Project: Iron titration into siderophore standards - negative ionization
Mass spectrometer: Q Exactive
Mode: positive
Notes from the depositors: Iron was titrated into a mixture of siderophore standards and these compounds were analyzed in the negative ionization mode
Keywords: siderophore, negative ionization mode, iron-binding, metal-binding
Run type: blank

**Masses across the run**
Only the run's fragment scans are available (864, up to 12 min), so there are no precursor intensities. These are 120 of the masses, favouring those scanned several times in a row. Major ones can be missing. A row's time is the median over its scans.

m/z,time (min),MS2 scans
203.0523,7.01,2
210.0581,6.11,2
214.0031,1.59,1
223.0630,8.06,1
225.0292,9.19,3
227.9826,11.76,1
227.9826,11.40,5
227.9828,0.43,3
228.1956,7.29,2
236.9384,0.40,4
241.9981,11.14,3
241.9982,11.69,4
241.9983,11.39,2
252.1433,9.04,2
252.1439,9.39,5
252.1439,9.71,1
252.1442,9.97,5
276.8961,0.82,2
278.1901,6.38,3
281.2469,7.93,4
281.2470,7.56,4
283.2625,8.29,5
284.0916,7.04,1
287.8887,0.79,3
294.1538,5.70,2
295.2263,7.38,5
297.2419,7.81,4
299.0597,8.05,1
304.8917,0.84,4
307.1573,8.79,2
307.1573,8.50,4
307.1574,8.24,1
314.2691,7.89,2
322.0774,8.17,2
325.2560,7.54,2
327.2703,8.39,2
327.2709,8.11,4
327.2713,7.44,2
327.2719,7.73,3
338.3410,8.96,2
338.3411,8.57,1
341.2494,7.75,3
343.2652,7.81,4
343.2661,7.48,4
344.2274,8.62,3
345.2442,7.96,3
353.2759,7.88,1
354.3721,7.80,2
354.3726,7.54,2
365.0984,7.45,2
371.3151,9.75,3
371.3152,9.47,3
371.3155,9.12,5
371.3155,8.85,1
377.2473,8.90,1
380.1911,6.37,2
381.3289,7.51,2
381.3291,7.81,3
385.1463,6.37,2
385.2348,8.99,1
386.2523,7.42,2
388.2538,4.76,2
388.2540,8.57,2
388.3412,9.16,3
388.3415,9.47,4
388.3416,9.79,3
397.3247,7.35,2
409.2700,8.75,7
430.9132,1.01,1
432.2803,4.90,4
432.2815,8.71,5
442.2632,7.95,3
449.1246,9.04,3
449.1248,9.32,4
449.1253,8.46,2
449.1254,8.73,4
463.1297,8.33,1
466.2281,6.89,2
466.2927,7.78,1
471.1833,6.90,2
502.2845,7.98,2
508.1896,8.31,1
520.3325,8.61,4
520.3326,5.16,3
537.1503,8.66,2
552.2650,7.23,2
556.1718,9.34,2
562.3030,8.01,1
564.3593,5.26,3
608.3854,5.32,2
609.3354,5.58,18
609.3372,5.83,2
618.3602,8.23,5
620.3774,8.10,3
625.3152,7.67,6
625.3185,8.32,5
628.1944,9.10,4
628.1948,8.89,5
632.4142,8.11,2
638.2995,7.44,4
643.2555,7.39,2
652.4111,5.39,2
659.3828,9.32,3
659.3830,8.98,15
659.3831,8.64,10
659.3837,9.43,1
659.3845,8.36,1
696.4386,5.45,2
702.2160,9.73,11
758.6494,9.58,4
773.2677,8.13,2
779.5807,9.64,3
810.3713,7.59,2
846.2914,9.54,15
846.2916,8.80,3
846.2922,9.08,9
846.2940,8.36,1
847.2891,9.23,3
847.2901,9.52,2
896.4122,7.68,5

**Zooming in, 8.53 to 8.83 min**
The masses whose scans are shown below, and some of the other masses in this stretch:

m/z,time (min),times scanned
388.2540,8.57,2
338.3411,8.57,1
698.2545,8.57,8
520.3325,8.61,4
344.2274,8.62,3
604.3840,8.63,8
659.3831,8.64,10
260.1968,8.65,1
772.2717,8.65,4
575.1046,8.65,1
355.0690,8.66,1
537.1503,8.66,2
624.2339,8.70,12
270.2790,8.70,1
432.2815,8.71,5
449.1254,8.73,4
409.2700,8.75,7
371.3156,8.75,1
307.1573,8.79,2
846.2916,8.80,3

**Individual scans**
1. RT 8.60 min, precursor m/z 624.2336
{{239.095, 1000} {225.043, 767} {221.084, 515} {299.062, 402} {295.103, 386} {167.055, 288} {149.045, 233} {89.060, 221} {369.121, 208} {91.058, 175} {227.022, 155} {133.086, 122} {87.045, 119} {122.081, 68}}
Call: Likely siloxane background ion.

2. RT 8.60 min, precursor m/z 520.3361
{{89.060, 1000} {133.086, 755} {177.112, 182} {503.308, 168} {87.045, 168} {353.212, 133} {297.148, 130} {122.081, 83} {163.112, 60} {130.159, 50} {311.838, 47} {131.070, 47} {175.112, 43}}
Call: Formula candidates: C26H47N3NaO6+, score 0.09. Fragments with one fitting formula: 133.086 C6H13O3+, 130.159 C8H20N+, 122.081 C4H12NO3+, 89.060 C4H9O2+, 87.045 C4H7O2+. Possible markers: 133.086 (polyethylene glycol unit), 89.060 (polyethylene glycol unit).

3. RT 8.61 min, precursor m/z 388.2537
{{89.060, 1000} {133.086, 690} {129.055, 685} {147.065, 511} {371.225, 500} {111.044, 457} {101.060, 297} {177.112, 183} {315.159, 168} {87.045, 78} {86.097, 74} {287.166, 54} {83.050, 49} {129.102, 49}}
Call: Likely Octaethylene glycol, OCCOCCOCCOCCOCCOCCOCCOCCO or a close isomer (C16H34O9, [M+NH4]+). Likely class: Organooxygen compounds.
Peak formulas, by exact mass:
  83.050 C5H7O+
  87.045 C4H7O2+
  89.060 C4H9O2+
  101.060 C5H9O2+
  111.044 C6H7O2+
  129.055 C6H9O3+
  133.086 C6H13O3+
  147.065 C6H11O4+
  177.112 C8H17O4+
Ranked candidates for C16H34O9 [M+NH4]+:
  Octaethylene glycol, OCCOCCOCCOCCOCCOCCOCCOCCO (42%)
  something else (58%)

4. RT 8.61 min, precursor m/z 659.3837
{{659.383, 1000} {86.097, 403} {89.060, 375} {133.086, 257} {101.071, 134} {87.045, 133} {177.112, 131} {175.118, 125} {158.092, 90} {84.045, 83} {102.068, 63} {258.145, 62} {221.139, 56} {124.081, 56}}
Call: Fragments with one fitting formula: 158.092 C6H12N3O2+, 101.071 C4H9N2O+, 89.060 C4H9O2+, 87.045 C4H7O2+, 86.097 C5H12N+, 84.045 C4H6NO+. Possible markers: 89.060 (polyethylene glycol unit), 86.097 (leucine or isoleucine immonium), 84.045 (glutamate or glutamine fragment).

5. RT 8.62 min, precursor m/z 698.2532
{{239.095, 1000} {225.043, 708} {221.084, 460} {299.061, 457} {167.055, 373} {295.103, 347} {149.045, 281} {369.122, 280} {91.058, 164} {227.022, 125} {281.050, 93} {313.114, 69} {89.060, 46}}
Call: Likely siloxane background ion.

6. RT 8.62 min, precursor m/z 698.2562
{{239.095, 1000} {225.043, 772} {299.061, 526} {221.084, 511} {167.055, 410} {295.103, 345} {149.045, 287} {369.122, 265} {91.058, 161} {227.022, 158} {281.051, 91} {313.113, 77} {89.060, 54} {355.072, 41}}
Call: Likely siloxane background ion.

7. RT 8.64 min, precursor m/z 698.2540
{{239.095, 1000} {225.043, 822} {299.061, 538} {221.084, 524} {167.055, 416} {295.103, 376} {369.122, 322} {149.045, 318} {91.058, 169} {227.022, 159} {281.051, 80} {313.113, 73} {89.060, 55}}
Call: Likely siloxane background ion.

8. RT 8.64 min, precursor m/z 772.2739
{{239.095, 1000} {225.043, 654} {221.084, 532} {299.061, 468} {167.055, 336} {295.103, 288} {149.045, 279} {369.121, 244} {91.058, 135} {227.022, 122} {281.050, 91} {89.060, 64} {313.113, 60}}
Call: Likely siloxane background ion.

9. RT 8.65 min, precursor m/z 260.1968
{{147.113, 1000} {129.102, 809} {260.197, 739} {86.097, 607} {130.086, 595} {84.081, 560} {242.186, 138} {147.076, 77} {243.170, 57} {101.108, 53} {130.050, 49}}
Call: Ion C12H26N3O3+, likely [M+H]+ of C12H25N3O3; structure open. Likely class: Carboxylic acids and derivatives.
Peak formulas, by exact mass:
  84.081 C5H10N+
  86.097 C5H12N+
  101.108 C5H13N2+
  129.102 C6H13N2O+
  130.050 C5H8NO3+
  130.086 C6H12NO2+
  147.076 C5H11N2O3+
  147.113 C6H15N2O2+
  242.186 C12H24N3O2+
  243.170 C12H23N2O3+
  260.197 C12H26N3O3+ precursor
Ranked candidates for C12H25N3O3 [M+H]+:
  isoleucyl-lysine, CCC(C)C(N)C(=O)NC(CCCCN)C(=O)O (20%)
  leucyllysine, CC(C)CC(N)C(=O)NC(CCCCN)C(=O)O (12%)
  something else (68%)

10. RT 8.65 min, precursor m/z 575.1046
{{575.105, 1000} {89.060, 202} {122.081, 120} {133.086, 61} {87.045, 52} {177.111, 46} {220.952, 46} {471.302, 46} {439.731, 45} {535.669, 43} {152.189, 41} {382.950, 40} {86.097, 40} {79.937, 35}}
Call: Fragments with one fitting formula: 133.086 C6H13O3+, 122.081 C4H12NO3+, 89.060 C4H9O2+, 87.045 C4H7O2+, 86.097 C5H12N+. Possible markers: 133.086 (polyethylene glycol unit), 89.060 (polyethylene glycol unit), 86.097 (leucine or isoleucine immonium).

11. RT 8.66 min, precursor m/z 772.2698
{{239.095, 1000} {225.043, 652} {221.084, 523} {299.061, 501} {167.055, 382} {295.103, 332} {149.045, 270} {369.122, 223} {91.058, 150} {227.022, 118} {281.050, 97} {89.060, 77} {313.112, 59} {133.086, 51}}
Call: Likely siloxane background ion.

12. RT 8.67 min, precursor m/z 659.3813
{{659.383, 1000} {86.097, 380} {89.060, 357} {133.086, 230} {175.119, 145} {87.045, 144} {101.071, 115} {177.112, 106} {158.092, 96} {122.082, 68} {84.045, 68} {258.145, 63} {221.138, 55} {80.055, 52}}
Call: Fragments with one fitting formula: 158.092 C6H12N3O2+, 133.086 C6H13O3+, 122.082 C4H12NO3+, 101.071 C4H9N2O+, 89.060 C4H9O2+, 87.045 C4H7O2+, 86.097 C5H12N+, 84.045 C4H6NO+. Possible markers: 133.086 (polyethylene glycol unit), 89.060 (polyethylene glycol unit), 86.097 (leucine or isoleucine immonium).

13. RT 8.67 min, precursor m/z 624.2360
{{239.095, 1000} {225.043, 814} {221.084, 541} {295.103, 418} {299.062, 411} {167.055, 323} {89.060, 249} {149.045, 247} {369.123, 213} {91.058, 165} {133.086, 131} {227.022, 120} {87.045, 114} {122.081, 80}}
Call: Likely siloxane background ion.

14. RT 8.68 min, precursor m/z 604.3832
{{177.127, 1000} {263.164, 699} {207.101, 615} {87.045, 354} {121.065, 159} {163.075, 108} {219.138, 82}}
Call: [M+NH4]+ of C34H50O8, probably Cc1cc(CCC(=O)OCCOCCOCCOC(=O)CCc2cc(C)c(O)c(C(C)(C)C)c2)cc(C(C)(C)C)c1O. Likely class: Benzene and substituted derivatives.
Peak formulas, by exact mass:
  87.045 C4H7O2+
  121.065 C8H9O+
  163.075 C10H11O2+
  177.127 C12H17O+ from *Cc1cc(C)c(O)c(C(C)(C)C)c1
  207.101 C12H15O3+
  219.138 C14H19O2+ from *C(=O)CCc1cc(C)c(O)c(C(C)(C)C)c1
  263.164 C16H23O3+ from *CCOC(=O)CCc1cc(C)c(O)c(C(C)(C)C)c1
Ranked candidates for C34H50O8 [M+NH4]+:
  Cc1cc(CCC(=O)OCCOCCOCCOC(=O)CCc2cc(C)c(O)c(C(C)(C)C)c2)cc(C(C)(C)C)c1O (85%)
  something else (15%)

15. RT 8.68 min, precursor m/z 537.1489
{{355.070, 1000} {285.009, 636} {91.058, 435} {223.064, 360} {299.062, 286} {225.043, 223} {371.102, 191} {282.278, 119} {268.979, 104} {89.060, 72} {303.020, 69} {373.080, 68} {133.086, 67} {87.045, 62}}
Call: Likely siloxane background ion.

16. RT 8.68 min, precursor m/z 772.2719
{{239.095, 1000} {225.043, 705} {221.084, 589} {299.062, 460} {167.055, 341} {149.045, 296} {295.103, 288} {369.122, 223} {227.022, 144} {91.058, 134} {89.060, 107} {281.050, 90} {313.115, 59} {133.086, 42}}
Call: Likely siloxane background ion.

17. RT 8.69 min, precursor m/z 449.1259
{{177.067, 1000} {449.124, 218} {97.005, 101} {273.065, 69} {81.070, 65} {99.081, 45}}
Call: [M+H]+ of C15H31O9P3; best candidate, uncertain: CCC1(COP(C)(=O)OCC2(CC)COP(C)(=O)OC2)COP(C)(=O)OC1. Likely class: Organic phosphonic acids and derivatives.
Peak formulas, by exact mass:
  81.070 C6H9+
  97.005 CH6O3P+
  99.081 C6H11O+
  177.067 C7H14O3P+
  273.065 C8H19O6P2+
  449.124 C15H32O9P3+ precursor
Ranked candidates for C15H31O9P3 [M+H]+:
  CCC1(COP(C)(=O)OCC2(CC)COP(C)(=O)OC2)COP(C)(=O)OC1 (68%)
  something else (32%)

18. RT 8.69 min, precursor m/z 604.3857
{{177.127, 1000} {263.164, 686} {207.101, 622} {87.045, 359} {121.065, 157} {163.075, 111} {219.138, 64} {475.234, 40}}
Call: [M+NH4]+ of C34H50O8, probably Cc1cc(CCC(=O)OCCOCCOCCOC(=O)CCc2cc(C)c(O)c(C(C)(C)C)c2)cc(C(C)(C)C)c1O. Likely class: Benzene and substituted derivatives.
Peak formulas, by exact mass:
  87.045 C4H7O2+
  121.065 C8H9O+
  163.075 C10H11O2+
  177.127 C12H17O+ from *Cc1cc(C)c(O)c(C(C)(C)C)c1
  207.101 C12H15O3+
  219.138 C14H19O2+ from *C(=O)CCc1cc(C)c(O)c(C(C)(C)C)c1
  263.164 C16H23O3+ from *CCOC(=O)CCc1cc(C)c(O)c(C(C)(C)C)c1
  475.234 C26H35O8+
Ranked candidates for C34H50O8 [M+NH4]+:
  Cc1cc(CCC(=O)OCCOCCOCCOC(=O)CCc2cc(C)c(O)c(C(C)(C)C)c2)cc(C(C)(C)C)c1O (85%)
  something else (15%)

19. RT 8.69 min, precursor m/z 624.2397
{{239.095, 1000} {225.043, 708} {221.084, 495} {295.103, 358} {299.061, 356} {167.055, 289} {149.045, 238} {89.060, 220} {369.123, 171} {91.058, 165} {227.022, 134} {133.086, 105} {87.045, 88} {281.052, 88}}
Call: Likely siloxane background ion.

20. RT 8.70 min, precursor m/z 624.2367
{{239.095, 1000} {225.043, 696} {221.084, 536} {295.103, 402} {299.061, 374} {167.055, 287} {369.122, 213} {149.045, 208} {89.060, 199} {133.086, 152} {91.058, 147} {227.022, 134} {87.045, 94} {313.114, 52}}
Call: Likely siloxane background ion.

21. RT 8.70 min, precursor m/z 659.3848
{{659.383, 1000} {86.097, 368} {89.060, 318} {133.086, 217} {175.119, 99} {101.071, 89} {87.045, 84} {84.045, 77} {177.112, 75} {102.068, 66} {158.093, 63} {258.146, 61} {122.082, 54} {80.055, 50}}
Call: Formula candidates: C31H55N4O11+, score 0.12. Fragments with one fitting formula: 158.093 C6H12N3O2+, 133.086 C6H13O3+, 122.082 C4H12NO3+, 101.071 C4H9N2O+, 89.060 C4H9O2+, 87.045 C4H7O2+, 86.097 C5H12N+, 84.045 C4H6NO+. Possible markers: 133.086 (polyethylene glycol unit), 89.060 (polyethylene glycol unit), 86.097 (leucine or isoleucine immonium).

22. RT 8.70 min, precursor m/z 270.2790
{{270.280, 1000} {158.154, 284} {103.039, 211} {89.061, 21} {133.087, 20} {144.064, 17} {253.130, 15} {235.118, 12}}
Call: Best ion formula, uncertain: C17H36NO+. This spectrum alone may not be enough to confirm it.
Peak formulas, by exact mass:
  158.154 C9H20NO+
  270.280 C17H36NO+ precursor
Ranked candidates for C17H35NO [M+H]+:
  N-octylnonanamide, CCCCCCCCNC(=O)CCCCCCCC (15%)
  something else (85%)

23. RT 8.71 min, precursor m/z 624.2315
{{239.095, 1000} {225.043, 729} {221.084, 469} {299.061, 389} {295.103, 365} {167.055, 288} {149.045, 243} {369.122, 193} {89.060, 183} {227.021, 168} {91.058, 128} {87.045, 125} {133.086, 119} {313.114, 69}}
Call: Likely siloxane background ion.

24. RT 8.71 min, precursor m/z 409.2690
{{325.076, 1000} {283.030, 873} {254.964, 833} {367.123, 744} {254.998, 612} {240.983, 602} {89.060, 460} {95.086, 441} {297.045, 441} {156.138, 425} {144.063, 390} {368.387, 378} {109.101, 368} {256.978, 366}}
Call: Fragments with one fitting formula: 156.138 C9H18NO+, 109.101 C8H13+, 95.086 C7H11+, 89.060 C4H9O2+. Possible markers: 89.060 (polyethylene glycol unit).

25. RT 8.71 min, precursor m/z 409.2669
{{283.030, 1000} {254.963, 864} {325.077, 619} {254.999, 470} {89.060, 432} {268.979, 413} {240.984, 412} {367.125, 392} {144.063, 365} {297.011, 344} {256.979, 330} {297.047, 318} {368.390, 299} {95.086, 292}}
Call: Fragments with one fitting formula: 95.086 C7H11+, 89.060 C4H9O2+. Possible markers: 89.060 (polyethylene glycol unit).

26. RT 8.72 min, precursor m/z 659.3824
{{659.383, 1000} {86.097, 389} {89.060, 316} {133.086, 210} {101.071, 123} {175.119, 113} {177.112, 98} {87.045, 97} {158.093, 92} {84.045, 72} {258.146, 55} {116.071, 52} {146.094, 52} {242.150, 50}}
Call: Fragments with one fitting formula: 158.093 C6H12N3O2+, 133.086 C6H13O3+, 116.071 C5H10NO2+, 101.071 C4H9N2O+, 89.060 C4H9O2+, 87.045 C4H7O2+, 86.097 C5H12N+, 84.045 C4H6NO+. Possible markers: 133.086 (polyethylene glycol unit), 89.060 (polyethylene glycol unit), 86.097 (leucine or isoleucine immonium).

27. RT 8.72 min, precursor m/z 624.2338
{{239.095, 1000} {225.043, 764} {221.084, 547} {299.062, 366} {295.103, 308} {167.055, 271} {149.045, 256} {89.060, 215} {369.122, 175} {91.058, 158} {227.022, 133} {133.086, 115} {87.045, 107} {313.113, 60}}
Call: Likely siloxane background ion.

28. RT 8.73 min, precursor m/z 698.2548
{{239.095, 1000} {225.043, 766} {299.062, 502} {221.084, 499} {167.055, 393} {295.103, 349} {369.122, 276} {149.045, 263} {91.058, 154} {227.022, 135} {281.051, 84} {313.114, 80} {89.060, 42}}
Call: Likely siloxane background ion.

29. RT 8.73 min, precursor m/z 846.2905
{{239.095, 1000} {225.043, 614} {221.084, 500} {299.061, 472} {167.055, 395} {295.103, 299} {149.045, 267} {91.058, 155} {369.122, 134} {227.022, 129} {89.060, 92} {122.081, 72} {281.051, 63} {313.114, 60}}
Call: Likely siloxane background ion.

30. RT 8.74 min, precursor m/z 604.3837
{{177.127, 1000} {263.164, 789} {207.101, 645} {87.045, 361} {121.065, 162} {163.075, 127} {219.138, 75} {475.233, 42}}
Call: [M+NH4]+ of C34H50O8, probably Cc1cc(CCC(=O)OCCOCCOCCOC(=O)CCc2cc(C)c(O)c(C(C)(C)C)c2)cc(C(C)(C)C)c1O. Likely class: Benzene and substituted derivatives.
Peak formulas, by exact mass:
  87.045 C4H7O2+
  121.065 C8H9O+
  163.075 C10H11O2+
  177.127 C12H17O+ from *Cc1cc(C)c(O)c(C(C)(C)C)c1
  207.101 C12H15O3+
  219.138 C14H19O2+ from *C(=O)CCc1cc(C)c(O)c(C(C)(C)C)c1
  263.164 C16H23O3+ from *CCOC(=O)CCc1cc(C)c(O)c(C(C)(C)C)c1
  475.233 C26H35O8+
Ranked candidates for C34H50O8 [M+NH4]+:
  Cc1cc(CCC(=O)OCCOCCOCCOC(=O)CCc2cc(C)c(O)c(C(C)(C)C)c2)cc(C(C)(C)C)c1O (85%)
  something else (15%)

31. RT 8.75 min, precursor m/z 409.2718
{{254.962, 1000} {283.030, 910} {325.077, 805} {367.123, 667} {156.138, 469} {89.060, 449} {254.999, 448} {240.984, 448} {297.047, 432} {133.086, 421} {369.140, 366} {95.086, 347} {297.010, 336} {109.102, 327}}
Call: Best ion formula, uncertain: C22H42KO4+. This ion alone may not settle the call. Much of the strong signal is not assigned to this ion.

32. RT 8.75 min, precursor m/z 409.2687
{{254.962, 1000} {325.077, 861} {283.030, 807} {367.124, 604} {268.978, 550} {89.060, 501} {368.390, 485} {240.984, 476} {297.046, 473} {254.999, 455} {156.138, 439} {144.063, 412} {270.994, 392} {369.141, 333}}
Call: Fragments with one fitting formula: 89.060 C4H9O2+. Possible markers: 89.060 (polyethylene glycol unit).

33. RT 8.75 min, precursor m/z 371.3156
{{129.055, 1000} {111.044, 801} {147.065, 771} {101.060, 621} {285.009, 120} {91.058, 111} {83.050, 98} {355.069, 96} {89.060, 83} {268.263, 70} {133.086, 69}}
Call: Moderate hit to Di(2-ethylhexyl) adipate, CCCCC(CC)COC(=O)CCCCC(=O)OCC(CC)CCCC; C22H42O4 as [M+H]+. The formula is firmer than the structure. (Lipids and lipid-like molecules / Fatty Acyls).
Peak formulas, by exact mass:
  83.050 C5H7O+
  101.060 C5H9O2+
  111.044 C6H7O2+
  129.055 C6H9O3+
  147.065 C6H11O4+

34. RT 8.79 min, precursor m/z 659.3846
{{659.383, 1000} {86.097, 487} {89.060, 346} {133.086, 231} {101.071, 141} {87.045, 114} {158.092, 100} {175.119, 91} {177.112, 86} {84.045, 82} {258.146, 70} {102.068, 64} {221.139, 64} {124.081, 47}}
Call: Fragments with one fitting formula: 158.092 C6H12N3O2+, 101.071 C4H9N2O+, 89.060 C4H9O2+, 87.045 C4H7O2+, 86.097 C5H12N+, 84.045 C4H6NO+. Possible markers: 89.060 (polyethylene glycol unit), 86.097 (leucine or isoleucine immonium), 84.045 (glutamate or glutamine fragment).

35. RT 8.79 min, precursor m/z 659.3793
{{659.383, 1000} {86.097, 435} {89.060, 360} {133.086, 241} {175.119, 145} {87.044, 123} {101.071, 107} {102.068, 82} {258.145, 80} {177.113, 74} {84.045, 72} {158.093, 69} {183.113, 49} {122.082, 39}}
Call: Fragments with one fitting formula: 158.093 C6H12N3O2+, 122.082 C4H12NO3+, 101.071 C4H9N2O+, 89.060 C4H9O2+, 87.044 C4H7O2+, 86.097 C5H12N+, 84.045 C4H6NO+. Possible markers: 89.060 (polyethylene glycol unit), 86.097 (leucine or isoleucine immonium), 84.045 (glutamate or glutamine fragment).

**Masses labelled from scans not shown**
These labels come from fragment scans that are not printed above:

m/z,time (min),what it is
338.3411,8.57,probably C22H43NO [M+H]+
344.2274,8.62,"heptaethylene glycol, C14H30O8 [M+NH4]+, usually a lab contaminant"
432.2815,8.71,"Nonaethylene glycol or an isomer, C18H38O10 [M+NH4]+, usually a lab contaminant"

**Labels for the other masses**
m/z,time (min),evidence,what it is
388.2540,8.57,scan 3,"likely Octaethylene glycol or an isomer, C16H34O9 [M+NH4]+, usually a lab contaminant"
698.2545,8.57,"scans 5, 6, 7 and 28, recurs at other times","probably a siloxane background ion (perhaps background, or a peak's tail)"
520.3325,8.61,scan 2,not assigned
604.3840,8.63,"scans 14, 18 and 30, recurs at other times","likely Cc1cc(CCC(=O)OCCOCCOCCOC(=O)CCc2cc(C)c(O)c(C(C)(C)C)c2)cc(C(C)(C)C)c1O, C34H50O8 [M+NH4]+, usually a lab contaminant (perhaps background, or a peak's tail)"
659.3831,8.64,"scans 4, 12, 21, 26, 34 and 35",not assigned
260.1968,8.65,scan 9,probably C12H25N3O3 [M+H]+
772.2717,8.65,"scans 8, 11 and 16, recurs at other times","probably a siloxane background ion (perhaps background, or a peak's tail)"
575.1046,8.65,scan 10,not assigned
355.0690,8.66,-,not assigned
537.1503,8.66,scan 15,probably a siloxane background ion
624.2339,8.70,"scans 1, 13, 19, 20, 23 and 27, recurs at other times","probably a siloxane background ion (perhaps background, or a peak's tail)"
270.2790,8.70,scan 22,tentatively C17H36NO+
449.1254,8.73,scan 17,"tentatively CCC1(COP(C)(=O)OCC2(CC)COP(C)(=O)OC2)COP(C)(=O)OC1, C15H31O9P3 [M+H]+, usually a lab contaminant"
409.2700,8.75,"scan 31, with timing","probably [M+K]+ of the molecule that gives 371.3156 (tentatively Di(2-ethylhexyl) adipate or an isomer), usually a lab contaminant"
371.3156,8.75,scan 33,"tentatively Di(2-ethylhexyl) adipate or an isomer, C22H42O4 [M+H]+, usually a lab contaminant"
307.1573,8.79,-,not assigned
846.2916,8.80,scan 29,probably a siloxane background ion

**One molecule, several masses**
- At 8.75 min, 2 masses probably come from one molecule, tentatively Di(2-ethylhexyl) adipate or an isomer (C22H42O4), usually a lab contaminant: 371.3156 [M+H]+ and 409.2700 [M+K]+.